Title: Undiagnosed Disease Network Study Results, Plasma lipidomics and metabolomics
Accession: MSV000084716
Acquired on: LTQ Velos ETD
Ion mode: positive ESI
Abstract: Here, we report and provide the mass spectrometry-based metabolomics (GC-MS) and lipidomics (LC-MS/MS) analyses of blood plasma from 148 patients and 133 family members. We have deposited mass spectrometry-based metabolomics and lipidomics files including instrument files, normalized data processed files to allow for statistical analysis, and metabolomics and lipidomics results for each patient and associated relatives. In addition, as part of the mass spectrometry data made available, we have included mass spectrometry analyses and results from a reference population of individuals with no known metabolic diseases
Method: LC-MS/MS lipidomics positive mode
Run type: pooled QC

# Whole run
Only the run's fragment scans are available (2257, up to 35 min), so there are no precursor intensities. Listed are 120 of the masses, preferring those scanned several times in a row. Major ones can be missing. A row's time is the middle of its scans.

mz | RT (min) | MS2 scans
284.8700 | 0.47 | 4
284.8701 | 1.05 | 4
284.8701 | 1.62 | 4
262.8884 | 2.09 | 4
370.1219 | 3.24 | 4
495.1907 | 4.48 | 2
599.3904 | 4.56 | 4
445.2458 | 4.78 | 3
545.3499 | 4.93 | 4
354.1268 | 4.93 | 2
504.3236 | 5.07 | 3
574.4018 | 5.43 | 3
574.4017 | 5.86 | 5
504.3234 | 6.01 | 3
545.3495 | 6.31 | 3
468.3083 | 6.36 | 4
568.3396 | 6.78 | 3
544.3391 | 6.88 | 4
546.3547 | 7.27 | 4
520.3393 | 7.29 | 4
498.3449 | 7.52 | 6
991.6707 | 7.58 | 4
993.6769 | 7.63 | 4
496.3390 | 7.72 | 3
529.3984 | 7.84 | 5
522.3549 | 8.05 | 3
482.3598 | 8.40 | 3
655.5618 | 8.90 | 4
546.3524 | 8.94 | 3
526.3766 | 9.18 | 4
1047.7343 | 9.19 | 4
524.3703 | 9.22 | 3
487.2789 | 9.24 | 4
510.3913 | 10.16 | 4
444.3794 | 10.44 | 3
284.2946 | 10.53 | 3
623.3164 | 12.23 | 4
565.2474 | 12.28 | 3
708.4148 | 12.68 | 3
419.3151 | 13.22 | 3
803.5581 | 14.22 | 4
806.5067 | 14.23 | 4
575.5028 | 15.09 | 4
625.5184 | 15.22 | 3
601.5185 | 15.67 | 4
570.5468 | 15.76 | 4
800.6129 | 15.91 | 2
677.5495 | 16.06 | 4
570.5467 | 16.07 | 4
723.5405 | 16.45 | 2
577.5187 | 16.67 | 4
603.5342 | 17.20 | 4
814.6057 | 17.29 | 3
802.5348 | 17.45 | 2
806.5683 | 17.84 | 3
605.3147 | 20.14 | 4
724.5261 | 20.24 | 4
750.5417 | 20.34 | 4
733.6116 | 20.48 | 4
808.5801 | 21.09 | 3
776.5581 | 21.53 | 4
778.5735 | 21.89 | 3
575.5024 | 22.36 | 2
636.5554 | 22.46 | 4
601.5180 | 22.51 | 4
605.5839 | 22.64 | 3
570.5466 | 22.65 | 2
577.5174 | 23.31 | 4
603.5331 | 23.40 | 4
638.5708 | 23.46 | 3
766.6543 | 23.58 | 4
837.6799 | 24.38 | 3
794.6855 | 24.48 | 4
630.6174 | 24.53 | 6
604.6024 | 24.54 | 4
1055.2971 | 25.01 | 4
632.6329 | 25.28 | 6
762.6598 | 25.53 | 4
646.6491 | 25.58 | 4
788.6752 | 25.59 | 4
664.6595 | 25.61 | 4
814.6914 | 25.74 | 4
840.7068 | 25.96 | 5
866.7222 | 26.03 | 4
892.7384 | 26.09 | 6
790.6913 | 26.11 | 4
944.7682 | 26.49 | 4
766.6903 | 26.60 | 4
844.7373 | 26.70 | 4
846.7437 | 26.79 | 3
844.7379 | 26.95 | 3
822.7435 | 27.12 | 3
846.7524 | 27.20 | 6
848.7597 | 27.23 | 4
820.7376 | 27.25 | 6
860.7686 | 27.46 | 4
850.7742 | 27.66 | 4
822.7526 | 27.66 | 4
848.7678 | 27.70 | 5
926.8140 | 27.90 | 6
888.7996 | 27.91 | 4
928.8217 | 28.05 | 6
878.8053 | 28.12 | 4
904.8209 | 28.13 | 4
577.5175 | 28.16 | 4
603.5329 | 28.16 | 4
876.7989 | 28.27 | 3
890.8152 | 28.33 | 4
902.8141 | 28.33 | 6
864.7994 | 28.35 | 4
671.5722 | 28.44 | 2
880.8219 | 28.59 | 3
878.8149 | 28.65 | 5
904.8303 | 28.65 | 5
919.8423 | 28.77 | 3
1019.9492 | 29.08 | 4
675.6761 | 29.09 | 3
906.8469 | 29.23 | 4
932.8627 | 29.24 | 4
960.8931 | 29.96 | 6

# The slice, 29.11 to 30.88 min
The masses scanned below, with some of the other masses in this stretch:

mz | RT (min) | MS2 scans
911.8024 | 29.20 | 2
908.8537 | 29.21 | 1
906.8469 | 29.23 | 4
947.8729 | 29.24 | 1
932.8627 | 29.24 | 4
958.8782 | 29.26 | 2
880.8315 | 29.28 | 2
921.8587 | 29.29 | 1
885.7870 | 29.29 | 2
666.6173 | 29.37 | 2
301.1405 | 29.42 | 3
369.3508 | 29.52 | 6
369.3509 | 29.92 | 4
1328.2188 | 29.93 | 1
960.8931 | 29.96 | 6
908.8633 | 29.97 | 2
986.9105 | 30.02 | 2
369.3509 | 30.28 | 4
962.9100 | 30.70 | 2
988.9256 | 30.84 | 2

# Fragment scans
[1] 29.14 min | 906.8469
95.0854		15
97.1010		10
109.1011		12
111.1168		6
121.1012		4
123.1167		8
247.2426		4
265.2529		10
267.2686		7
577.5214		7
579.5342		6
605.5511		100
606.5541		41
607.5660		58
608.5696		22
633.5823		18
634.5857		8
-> triacylglycerol; TG 54:1; C57H108O6; [M+NH4]+.
Peak formulas, by exact mass: 95.0854 C7H11+ | 97.1010 C7H13+ | 109.1011 C8H13+ | 111.1168 C8H15+ | 121.1012 C9H13+ | 123.1167 C9H15+ | 247.2426 C18H31+ | 265.2529 C18H33O+ | 267.2686 C18H35O+ | 577.5214 C37H69O4+ | 579.5342 C37H71O4+ | 605.5511 C39H73O4+ | 607.5660 C39H75O4+ | 633.5823 C41H77O4+

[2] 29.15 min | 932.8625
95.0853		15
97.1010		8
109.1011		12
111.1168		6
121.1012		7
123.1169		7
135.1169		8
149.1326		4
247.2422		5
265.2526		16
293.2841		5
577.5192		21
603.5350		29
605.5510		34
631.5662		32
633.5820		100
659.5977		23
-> [M+NH4]+ of TG 56:2, C59H110O6 (rule-based lipid annotation). Only the total of carbons and double bonds is known.
Peak formulas, by exact mass: 95.0853 C7H11+ | 97.1010 C7H13+ | 109.1011 C8H13+ | 111.1168 C8H15+ | 121.1012 C9H13+ | 123.1169 C9H15+ | 135.1169 C10H15+ | 149.1326 C11H17+ | 247.2422 C18H31+ | 265.2526 C18H33O+ | 293.2841 C20H37O+ | 577.5192 C37H69O4+ | 603.5350 C39H71O4+ | 605.5510 C39H73O4+ | 631.5662 C41H75O4+ | 633.5820 C41H77O4+ | 659.5977 C43H79O4+

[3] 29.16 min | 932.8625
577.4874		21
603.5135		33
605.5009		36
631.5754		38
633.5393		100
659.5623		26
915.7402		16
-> Ion formula probably C59H114NO6+. A better scan would help confirm this.

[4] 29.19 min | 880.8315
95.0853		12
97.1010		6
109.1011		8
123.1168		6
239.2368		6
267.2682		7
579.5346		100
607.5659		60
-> [M+NH4]+ of TG 52:0, C55H106O6 (rule-based lipid annotation). Sum composition; the individual chains are not resolved.
Peak formulas, by exact mass: 95.0853 C7H11+ | 97.1010 C7H13+ | 109.1011 C8H13+ | 123.1168 C9H15+ | 239.2368 C16H31O+ | 267.2682 C18H35O+ | 579.5346 C37H71O4+ | 607.5659 C39H75O4+

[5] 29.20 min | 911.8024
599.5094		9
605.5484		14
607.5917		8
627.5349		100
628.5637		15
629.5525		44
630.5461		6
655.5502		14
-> Comes out with scan 1, and the two masses fit one molecule, C57H108O6, as [M+NH4]+ there and [M+Na]+ here. The ion is then C57H108NaO6+.
Peak formulas, by exact mass: 627.5349 C39H72NaO4+ | 629.5525 C41H73O4+

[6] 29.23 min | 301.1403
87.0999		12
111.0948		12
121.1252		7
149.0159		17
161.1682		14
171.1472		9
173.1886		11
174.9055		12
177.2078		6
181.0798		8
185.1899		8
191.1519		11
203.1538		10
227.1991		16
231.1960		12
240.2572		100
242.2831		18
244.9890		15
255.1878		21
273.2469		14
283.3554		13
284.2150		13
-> Ion formula probably C16H22NaO4+. A better scan would help confirm this. Much of the strong signal is not assigned to this ion.

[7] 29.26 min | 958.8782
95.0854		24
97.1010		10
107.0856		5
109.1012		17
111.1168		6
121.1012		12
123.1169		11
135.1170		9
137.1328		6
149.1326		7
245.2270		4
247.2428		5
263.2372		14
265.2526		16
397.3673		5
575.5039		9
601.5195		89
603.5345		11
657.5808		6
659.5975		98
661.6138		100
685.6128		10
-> Level 3: TG 58:3 | C61H112O6 | [M+NH4]+.
Peak formulas, by exact mass: 95.0854 C7H11+ | 97.1010 C7H13+ | 107.0856 C8H11+ | 109.1012 C8H13+ | 111.1168 C8H15+ | 121.1012 C9H13+ | 123.1169 C9H15+ | 135.1170 C10H15+ | 137.1328 C10H17+ | 149.1326 C11H17+ | 245.2270 C18H29+ | 247.2428 C18H31+ | 263.2372 C18H31O+ | 265.2526 C18H33O+ | 397.3673 C25H49O3+ | 575.5039 C37H67O4+ | 601.5195 C39H69O4+ | 603.5345 C39H71O4+ | 657.5808 C43H77O4+ | 659.5975 C43H79O4+ | 661.6138 C43H81O4+ | 685.6128 C45H81O4+

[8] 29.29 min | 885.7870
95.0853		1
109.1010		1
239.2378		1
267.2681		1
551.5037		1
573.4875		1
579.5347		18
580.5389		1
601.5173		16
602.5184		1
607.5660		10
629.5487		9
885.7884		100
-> Comes out with scan 4, and together they fit one molecule, C55H106O6, as [M+NH4]+ there and [M+Na]+ here. That would make the ion C55H106NaO6+.
Peak formulas, by exact mass: 95.0853 C7H11+ | 109.1010 C8H13+ | 239.2378 C16H31O+ | 267.2681 C18H35O+ | 551.5037 C35H67O4+ | 573.4875 C35H66NaO4+ | 601.5173 C37H70NaO4+ | 629.5487 C39H74NaO4+ | 885.7884 C55H106NaO6+ (precursor)

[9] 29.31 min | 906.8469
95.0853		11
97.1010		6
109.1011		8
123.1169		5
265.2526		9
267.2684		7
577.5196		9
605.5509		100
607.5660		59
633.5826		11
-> triacylglycerol; TG 54:1; C57H108O6; [M+NH4]+. Sum composition; the individual chains are not resolved.
Peak formulas, by exact mass: 95.0853 C7H11+ | 97.1010 C7H13+ | 109.1011 C8H13+ | 123.1169 C9H15+ | 265.2526 C18H33O+ | 267.2684 C18H35O+ | 577.5196 C37H69O4+ | 605.5509 C39H73O4+ | 607.5660 C39H75O4+ | 633.5826 C41H77O4+

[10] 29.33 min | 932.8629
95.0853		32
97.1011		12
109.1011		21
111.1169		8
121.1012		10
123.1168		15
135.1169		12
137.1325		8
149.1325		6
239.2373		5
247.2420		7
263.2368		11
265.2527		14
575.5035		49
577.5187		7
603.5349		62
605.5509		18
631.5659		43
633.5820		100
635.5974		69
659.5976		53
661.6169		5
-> Lipid: TG 56:2 (C59H110O6, [M+NH4]+). Only the total of carbons and double bonds is known.
Peak formulas, by exact mass: 95.0853 C7H11+ | 97.1011 C7H13+ | 109.1011 C8H13+ | 111.1169 C8H15+ | 121.1012 C9H13+ | 123.1168 C9H15+ | 135.1169 C10H15+ | 137.1325 C10H17+ | 149.1325 C11H17+ | 239.2373 C16H31O+ | 247.2420 C18H31+ | 263.2368 C18H31O+ | 265.2527 C18H33O+ | 575.5035 C37H67O4+ | 577.5187 C37H69O4+ | 603.5349 C39H71O4+ | 605.5509 C39H73O4+ | 631.5659 C41H75O4+ | 633.5820 C41H77O4+ | 635.5974 C41H79O4+ | 659.5976 C43H79O4+

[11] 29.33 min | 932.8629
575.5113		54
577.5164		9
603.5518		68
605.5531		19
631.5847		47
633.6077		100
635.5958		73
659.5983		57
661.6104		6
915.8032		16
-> Ion formula C59H114NO6+; adduct and structure open. Estimated probability 0.97. Likely class: Glycerolipids.
Peak formulas, by exact mass: 605.5531 C39H73O4+ | 635.5958 C41H79O4+ | 659.5983 C43H79O4+

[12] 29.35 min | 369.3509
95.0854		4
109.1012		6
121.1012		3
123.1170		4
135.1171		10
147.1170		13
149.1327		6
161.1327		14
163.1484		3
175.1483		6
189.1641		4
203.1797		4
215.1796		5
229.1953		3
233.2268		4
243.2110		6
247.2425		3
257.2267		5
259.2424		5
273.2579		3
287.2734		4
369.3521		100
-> Ion formula C27H45+; adduct and structure open. Estimated probability 1.00.
Peak formulas, by exact mass: 95.0854 C7H11+ | 109.1012 C8H13+ | 121.1012 C9H13+ | 123.1170 C9H15+ | 135.1171 C10H15+ | 147.1170 C11H15+ | 149.1327 C11H17+ | 161.1327 C12H17+ | 163.1484 C12H19+ | 175.1483 C13H19+ | 189.1641 C14H21+ | 203.1797 C15H23+ | 215.1796 C16H23+ | 229.1953 C17H25+ | 233.2268 C17H29+ | 243.2110 C18H27+ | 247.2425 C18H31+ | 257.2267 C19H29+ | 259.2424 C19H31+ | 273.2579 C20H33+ | 287.2734 C21H35+ | 369.3521 C27H45+ (precursor)

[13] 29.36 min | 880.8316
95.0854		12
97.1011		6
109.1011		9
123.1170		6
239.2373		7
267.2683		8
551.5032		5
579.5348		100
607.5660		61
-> triacylglycerol; TG 52:0; C55H106O6; [M+NH4]+. Sum composition; the individual chains are not resolved.
Peak formulas, by exact mass: 95.0854 C7H11+ | 97.1011 C7H13+ | 109.1011 C8H13+ | 123.1170 C9H15+ | 239.2373 C16H31O+ | 267.2683 C18H35O+ | 551.5032 C35H67O4+ | 579.5348 C37H71O4+ | 607.5660 C39H75O4+

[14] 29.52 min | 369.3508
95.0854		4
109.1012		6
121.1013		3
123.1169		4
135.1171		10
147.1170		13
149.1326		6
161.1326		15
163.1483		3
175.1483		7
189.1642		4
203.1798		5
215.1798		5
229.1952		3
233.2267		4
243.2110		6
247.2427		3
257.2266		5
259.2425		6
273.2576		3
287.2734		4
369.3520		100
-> Ion formula C27H45+; adduct and structure open. Estimated probability 1.00.
Peak formulas, by exact mass: 95.0854 C7H11+ | 109.1012 C8H13+ | 121.1013 C9H13+ | 123.1169 C9H15+ | 135.1171 C10H15+ | 147.1170 C11H15+ | 149.1326 C11H17+ | 161.1326 C12H17+ | 163.1483 C12H19+ | 175.1483 C13H19+ | 189.1642 C14H21+ | 203.1798 C15H23+ | 215.1798 C16H23+ | 229.1952 C17H25+ | 233.2267 C17H29+ | 243.2110 C18H27+ | 247.2427 C18H31+ | 257.2266 C19H29+ | 259.2425 C19H31+ | 273.2576 C20H33+ | 287.2734 C21H35+ | 369.3520 C27H45+ (precursor)

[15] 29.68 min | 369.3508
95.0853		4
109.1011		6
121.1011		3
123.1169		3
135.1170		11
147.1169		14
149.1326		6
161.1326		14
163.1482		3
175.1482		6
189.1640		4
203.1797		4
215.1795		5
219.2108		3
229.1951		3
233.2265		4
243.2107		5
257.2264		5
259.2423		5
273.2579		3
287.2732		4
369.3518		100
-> Ion formula C27H45+; adduct and structure open. Estimated probability 1.00.
Peak formulas, by exact mass: 95.0853 C7H11+ | 109.1011 C8H13+ | 121.1011 C9H13+ | 123.1169 C9H15+ | 135.1170 C10H15+ | 147.1169 C11H15+ | 149.1326 C11H17+ | 161.1326 C12H17+ | 163.1482 C12H19+ | 175.1482 C13H19+ | 189.1640 C14H21+ | 203.1797 C15H23+ | 215.1795 C16H23+ | 219.2108 C16H27+ | 229.1951 C17H25+ | 233.2265 C17H29+ | 243.2107 C18H27+ | 257.2264 C19H29+ | 259.2423 C19H31+ | 273.2579 C20H33+ | 287.2732 C21H35+ | 369.3518 C27H45+ (precursor)

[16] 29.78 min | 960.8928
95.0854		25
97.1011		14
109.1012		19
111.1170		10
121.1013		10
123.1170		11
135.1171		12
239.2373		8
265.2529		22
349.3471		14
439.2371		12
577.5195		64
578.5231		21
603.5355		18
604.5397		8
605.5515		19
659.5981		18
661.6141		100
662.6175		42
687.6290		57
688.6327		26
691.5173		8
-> Level 3: TG 58:2 | C61H114O6 | [M+NH4]+.
Peak formulas, by exact mass: 95.0854 C7H11+ | 97.1011 C7H13+ | 109.1012 C8H13+ | 111.1170 C8H15+ | 121.1013 C9H13+ | 123.1170 C9H15+ | 135.1171 C10H15+ | 239.2373 C16H31O+ | 265.2529 C18H33O+ | 349.3471 C24H45O+ | 577.5195 C37H69O4+ | 603.5355 C39H71O4+ | 605.5515 C39H73O4+ | 659.5981 C43H79O4+ | 661.6141 C43H81O4+ | 687.6290 C45H83O4+

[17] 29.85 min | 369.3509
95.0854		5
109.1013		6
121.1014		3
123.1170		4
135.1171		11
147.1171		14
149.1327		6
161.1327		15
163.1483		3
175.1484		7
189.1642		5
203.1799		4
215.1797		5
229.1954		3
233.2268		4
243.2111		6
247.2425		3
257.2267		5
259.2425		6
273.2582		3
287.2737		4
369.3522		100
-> Ion formula C27H45+; adduct and structure open. Estimated probability 1.00.
Peak formulas, by exact mass: 95.0854 C7H11+ | 109.1013 C8H13+ | 121.1014 C9H13+ | 123.1170 C9H15+ | 135.1171 C10H15+ | 147.1171 C11H15+ | 149.1327 C11H17+ | 161.1327 C12H17+ | 163.1483 C12H19+ | 175.1484 C13H19+ | 189.1642 C14H21+ | 203.1799 C15H23+ | 215.1797 C16H23+ | 229.1954 C17H25+ | 233.2268 C17H29+ | 243.2111 C18H27+ | 247.2425 C18H31+ | 257.2267 C19H29+ | 259.2425 C19H31+ | 273.2582 C20H33+ | 287.2737 C21H35+ | 369.3522 C27H45+ (precursor)

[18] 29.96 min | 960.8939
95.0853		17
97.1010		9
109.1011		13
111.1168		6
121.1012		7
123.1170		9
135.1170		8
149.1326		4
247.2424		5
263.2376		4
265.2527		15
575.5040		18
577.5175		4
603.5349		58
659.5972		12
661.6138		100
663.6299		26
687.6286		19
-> Level 3: TG 58:2 | C61H114O6 | [M+NH4]+. Sum composition; the individual chains are not resolved.
Peak formulas, by exact mass: 95.0853 C7H11+ | 97.1010 C7H13+ | 109.1011 C8H13+ | 111.1168 C8H15+ | 121.1012 C9H13+ | 123.1170 C9H15+ | 135.1170 C10H15+ | 149.1326 C11H17+ | 247.2424 C18H31+ | 263.2376 C18H31O+ | 265.2527 C18H33O+ | 575.5040 C37H67O4+ | 577.5175 C37H69O4+ | 603.5349 C39H71O4+ | 659.5972 C43H79O4+ | 661.6138 C43H81O4+ | 663.6299 C43H83O4+ | 687.6286 C45H83O4+

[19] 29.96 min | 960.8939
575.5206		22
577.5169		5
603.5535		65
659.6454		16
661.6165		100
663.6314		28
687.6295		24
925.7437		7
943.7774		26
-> triacylglycerol; TG 58:2; C61H114O6; [M+NH4]+. Only the total of carbons and double bonds is known.
Peak formulas, by exact mass: 577.5169 C37H69O4+ | 663.6314 C43H83O4+ | 687.6295 C45H83O4+

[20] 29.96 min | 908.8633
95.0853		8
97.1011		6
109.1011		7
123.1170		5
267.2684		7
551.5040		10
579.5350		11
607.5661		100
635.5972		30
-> Lipid: TG 54:0 (C57H110O6, [M+NH4]+).
Peak formulas, by exact mass: 95.0853 C7H11+ | 97.1011 C7H13+ | 109.1011 C8H13+ | 123.1170 C9H15+ | 267.2684 C18H35O+ | 551.5040 C35H67O4+ | 579.5350 C37H71O4+ | 607.5661 C39H75O4+ | 635.5972 C41H79O4+

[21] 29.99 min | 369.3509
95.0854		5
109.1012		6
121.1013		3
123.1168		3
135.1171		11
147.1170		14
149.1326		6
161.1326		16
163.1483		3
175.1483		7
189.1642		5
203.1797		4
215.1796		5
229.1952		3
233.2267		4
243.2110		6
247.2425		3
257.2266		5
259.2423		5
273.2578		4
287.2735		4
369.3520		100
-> Ion formula C27H45+; adduct and structure open. Estimated probability 1.00.
Peak formulas, by exact mass: 95.0854 C7H11+ | 109.1012 C8H13+ | 121.1013 C9H13+ | 123.1168 C9H15+ | 135.1171 C10H15+ | 147.1170 C11H15+ | 149.1326 C11H17+ | 161.1326 C12H17+ | 163.1483 C12H19+ | 175.1483 C13H19+ | 189.1642 C14H21+ | 203.1797 C15H23+ | 215.1796 C16H23+ | 229.1952 C17H25+ | 233.2267 C17H29+ | 243.2110 C18H27+ | 247.2425 C18H31+ | 257.2266 C19H29+ | 259.2423 C19H31+ | 273.2578 C20H33+ | 287.2735 C21H35+ | 369.3520 C27H45+ (precursor)

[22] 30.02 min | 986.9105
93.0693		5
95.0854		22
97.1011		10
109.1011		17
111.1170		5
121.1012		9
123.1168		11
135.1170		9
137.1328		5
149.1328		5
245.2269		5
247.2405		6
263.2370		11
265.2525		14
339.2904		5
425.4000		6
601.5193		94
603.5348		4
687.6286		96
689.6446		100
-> Lipid: TG 60:3 (C63H116O6, [M+NH4]+). Sum composition; the individual chains are not resolved.
Peak formulas, by exact mass: 93.0693 C7H9+ | 95.0854 C7H11+ | 97.1011 C7H13+ | 109.1011 C8H13+ | 111.1170 C8H15+ | 121.1012 C9H13+ | 123.1168 C9H15+ | 135.1170 C10H15+ | 137.1328 C10H17+ | 149.1328 C11H17+ | 245.2269 C18H29+ | 263.2370 C18H31O+ | 265.2525 C18H33O+ | 339.2904 C21H39O3+ | 425.4000 C27H53O3+ | 601.5193 C39H69O4+ | 603.5348 C39H71O4+ | 687.6286 C45H83O4+ | 689.6446 C45H85O4+

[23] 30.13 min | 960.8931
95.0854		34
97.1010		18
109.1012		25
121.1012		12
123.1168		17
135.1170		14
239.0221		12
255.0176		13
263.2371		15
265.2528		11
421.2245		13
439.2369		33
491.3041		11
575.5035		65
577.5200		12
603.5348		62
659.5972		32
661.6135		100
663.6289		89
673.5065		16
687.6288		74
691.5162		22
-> Ion formula C61H118NO6+; adduct and structure open. Estimated probability 1.00.
Peak formulas, by exact mass: 95.0854 C7H11+ | 97.1010 C7H13+ | 109.1012 C8H13+ | 121.1012 C9H13+ | 123.1168 C9H15+ | 135.1170 C10H15+ | 263.2371 C18H31O+ | 265.2528 C18H33O+ | 575.5035 C37H67O4+ | 577.5200 C37H69O4+ | 603.5348 C39H71O4+ | 659.5972 C43H79O4+ | 661.6135 C43H81O4+ | 663.6289 C43H83O4+ | 687.6288 C45H83O4+

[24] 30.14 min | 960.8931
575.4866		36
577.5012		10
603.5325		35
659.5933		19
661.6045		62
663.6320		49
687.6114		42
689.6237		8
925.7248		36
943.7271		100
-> triacylglycerol; TG 58:2; C61H114O6; [M+NH4]+.
Peak formulas, by exact mass: 603.5325 C39H71O4+

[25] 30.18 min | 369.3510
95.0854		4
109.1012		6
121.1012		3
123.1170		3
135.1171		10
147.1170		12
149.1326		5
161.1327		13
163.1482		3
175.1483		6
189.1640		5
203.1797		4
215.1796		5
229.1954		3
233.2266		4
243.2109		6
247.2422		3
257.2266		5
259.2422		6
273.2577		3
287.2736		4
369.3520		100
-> Ion formula C27H45+; adduct and structure open. Estimated probability 1.00.
Peak formulas, by exact mass: 95.0854 C7H11+ | 109.1012 C8H13+ | 121.1012 C9H13+ | 123.1170 C9H15+ | 135.1171 C10H15+ | 147.1170 C11H15+ | 149.1326 C11H17+ | 161.1327 C12H17+ | 163.1482 C12H19+ | 175.1483 C13H19+ | 189.1640 C14H21+ | 203.1797 C15H23+ | 215.1796 C16H23+ | 229.1954 C17H25+ | 233.2266 C17H29+ | 243.2109 C18H27+ | 247.2422 C18H31+ | 257.2266 C19H29+ | 259.2422 C19H31+ | 273.2577 C20H33+ | 287.2736 C21H35+ | 369.3520 C27H45+ (precursor)

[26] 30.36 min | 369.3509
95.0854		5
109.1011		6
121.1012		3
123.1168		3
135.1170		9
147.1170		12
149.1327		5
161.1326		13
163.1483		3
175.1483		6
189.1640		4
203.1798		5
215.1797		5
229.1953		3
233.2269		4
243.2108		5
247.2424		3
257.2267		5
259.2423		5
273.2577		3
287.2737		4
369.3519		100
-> Ion formula C27H45+; adduct and structure open. Estimated probability 1.00. Likely class: Steroids and steroid derivatives.
Peak formulas, by exact mass: 95.0854 C7H11+ | 109.1011 C8H13+ | 121.1012 C9H13+ | 123.1168 C9H15+ | 135.1170 C10H15+ | 147.1170 C11H15+ | 149.1327 C11H17+ | 161.1326 C12H17+ | 163.1483 C12H19+ | 175.1483 C13H19+ | 189.1640 C14H21+ | 203.1798 C15H23+ | 215.1797 C16H23+ | 229.1953 C17H25+ | 233.2269 C17H29+ | 243.2108 C18H27+ | 247.2424 C18H31+ | 257.2267 C19H29+ | 259.2423 C19H31+ | 273.2577 C20H33+ | 287.2737 C21H35+ | 369.3519 C27H45+ (precursor)

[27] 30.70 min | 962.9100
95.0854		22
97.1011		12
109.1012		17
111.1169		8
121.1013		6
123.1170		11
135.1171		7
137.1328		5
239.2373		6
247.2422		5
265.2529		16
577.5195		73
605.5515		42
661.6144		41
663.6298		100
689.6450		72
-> Level 3: TG 58:1 | C61H116O6 | [M+NH4]+.
Peak formulas, by exact mass: 95.0854 C7H11+ | 97.1011 C7H13+ | 109.1012 C8H13+ | 111.1169 C8H15+ | 121.1013 C9H13+ | 123.1170 C9H15+ | 135.1171 C10H15+ | 137.1328 C10H17+ | 239.2373 C16H31O+ | 247.2422 C18H31+ | 265.2529 C18H33O+ | 577.5195 C37H69O4+ | 605.5515 C39H73O4+ | 661.6144 C43H81O4+ | 663.6298 C43H83O4+ | 689.6450 C45H85O4+

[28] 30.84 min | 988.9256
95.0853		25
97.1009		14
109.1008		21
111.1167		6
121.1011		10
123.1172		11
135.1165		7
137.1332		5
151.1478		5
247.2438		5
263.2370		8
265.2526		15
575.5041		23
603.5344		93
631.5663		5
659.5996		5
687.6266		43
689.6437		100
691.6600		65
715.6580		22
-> [M+NH4]+ of TG 60:2, C63H118O6 (rule-based lipid annotation).
Peak formulas, by exact mass: 95.0853 C7H11+ | 97.1009 C7H13+ | 109.1008 C8H13+ | 111.1167 C8H15+ | 121.1011 C9H13+ | 123.1172 C9H15+ | 135.1165 C10H15+ | 137.1332 C10H17+ | 151.1478 C11H19+ | 263.2370 C18H31O+ | 265.2526 C18H33O+ | 575.5041 C37H67O4+ | 603.5344 C39H71O4+ | 631.5663 C41H75O4+ | 659.5996 C43H79O4+ | 687.6266 C45H83O4+ | 689.6437 C45H85O4+ | 691.6600 C45H87O4+ | 715.6580 C47H87O4+

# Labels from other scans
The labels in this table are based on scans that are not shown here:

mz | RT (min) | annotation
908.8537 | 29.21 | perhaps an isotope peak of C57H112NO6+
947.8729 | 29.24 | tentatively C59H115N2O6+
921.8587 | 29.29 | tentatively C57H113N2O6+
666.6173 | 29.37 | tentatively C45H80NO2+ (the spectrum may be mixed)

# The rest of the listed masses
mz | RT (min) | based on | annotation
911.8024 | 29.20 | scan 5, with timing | probably [M+Na]+ of the molecule that gives 906.8469 (TG 54:1)
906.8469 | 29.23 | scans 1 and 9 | TG 54:1, C57H108O6 [M+NH4]+
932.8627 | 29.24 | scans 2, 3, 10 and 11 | TG 56:2, C59H110O6 [M+NH4]+
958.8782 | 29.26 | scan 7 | TG 58:3, C61H112O6 [M+NH4]+
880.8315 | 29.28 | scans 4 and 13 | TG 52:0, C55H106O6 [M+NH4]+
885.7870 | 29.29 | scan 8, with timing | probably [M+Na]+ of the molecule that gives 880.8315 (TG 52:0)
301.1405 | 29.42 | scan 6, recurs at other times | tentatively C16H22NaO4+ (the spectrum may be mixed) (perhaps background, or a peak's tail)
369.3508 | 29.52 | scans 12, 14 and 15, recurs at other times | C27H45+ (perhaps background, or a peak's tail)
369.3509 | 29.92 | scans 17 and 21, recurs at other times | C27H45+ (perhaps background, or a peak's tail)
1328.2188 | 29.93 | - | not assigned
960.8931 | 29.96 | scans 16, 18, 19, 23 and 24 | TG 58:2, C61H114O6 [M+NH4]+
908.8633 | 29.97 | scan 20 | TG 54:0, C57H110O6 [M+NH4]+
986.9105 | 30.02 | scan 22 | TG 60:3, C63H116O6 [M+NH4]+
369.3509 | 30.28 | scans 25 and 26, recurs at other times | C27H45+ (perhaps background, or a peak's tail)
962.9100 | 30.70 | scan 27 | TG 58:1, C61H116O6 [M+NH4]+
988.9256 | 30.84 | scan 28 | TG 60:2, C63H118O6 [M+NH4]+

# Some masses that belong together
- At 29.23 min, 2 masses probably come from one molecule, TG 54:1 (C57H108O6): 906.8469 [M+NH4]+ and 911.8024 [M+Na]+.
- At 29.28 min, 2 masses probably come from one molecule, TG 52:0 (C55H106O6): 880.8315 [M+NH4]+ and 885.7870 [M+Na]+.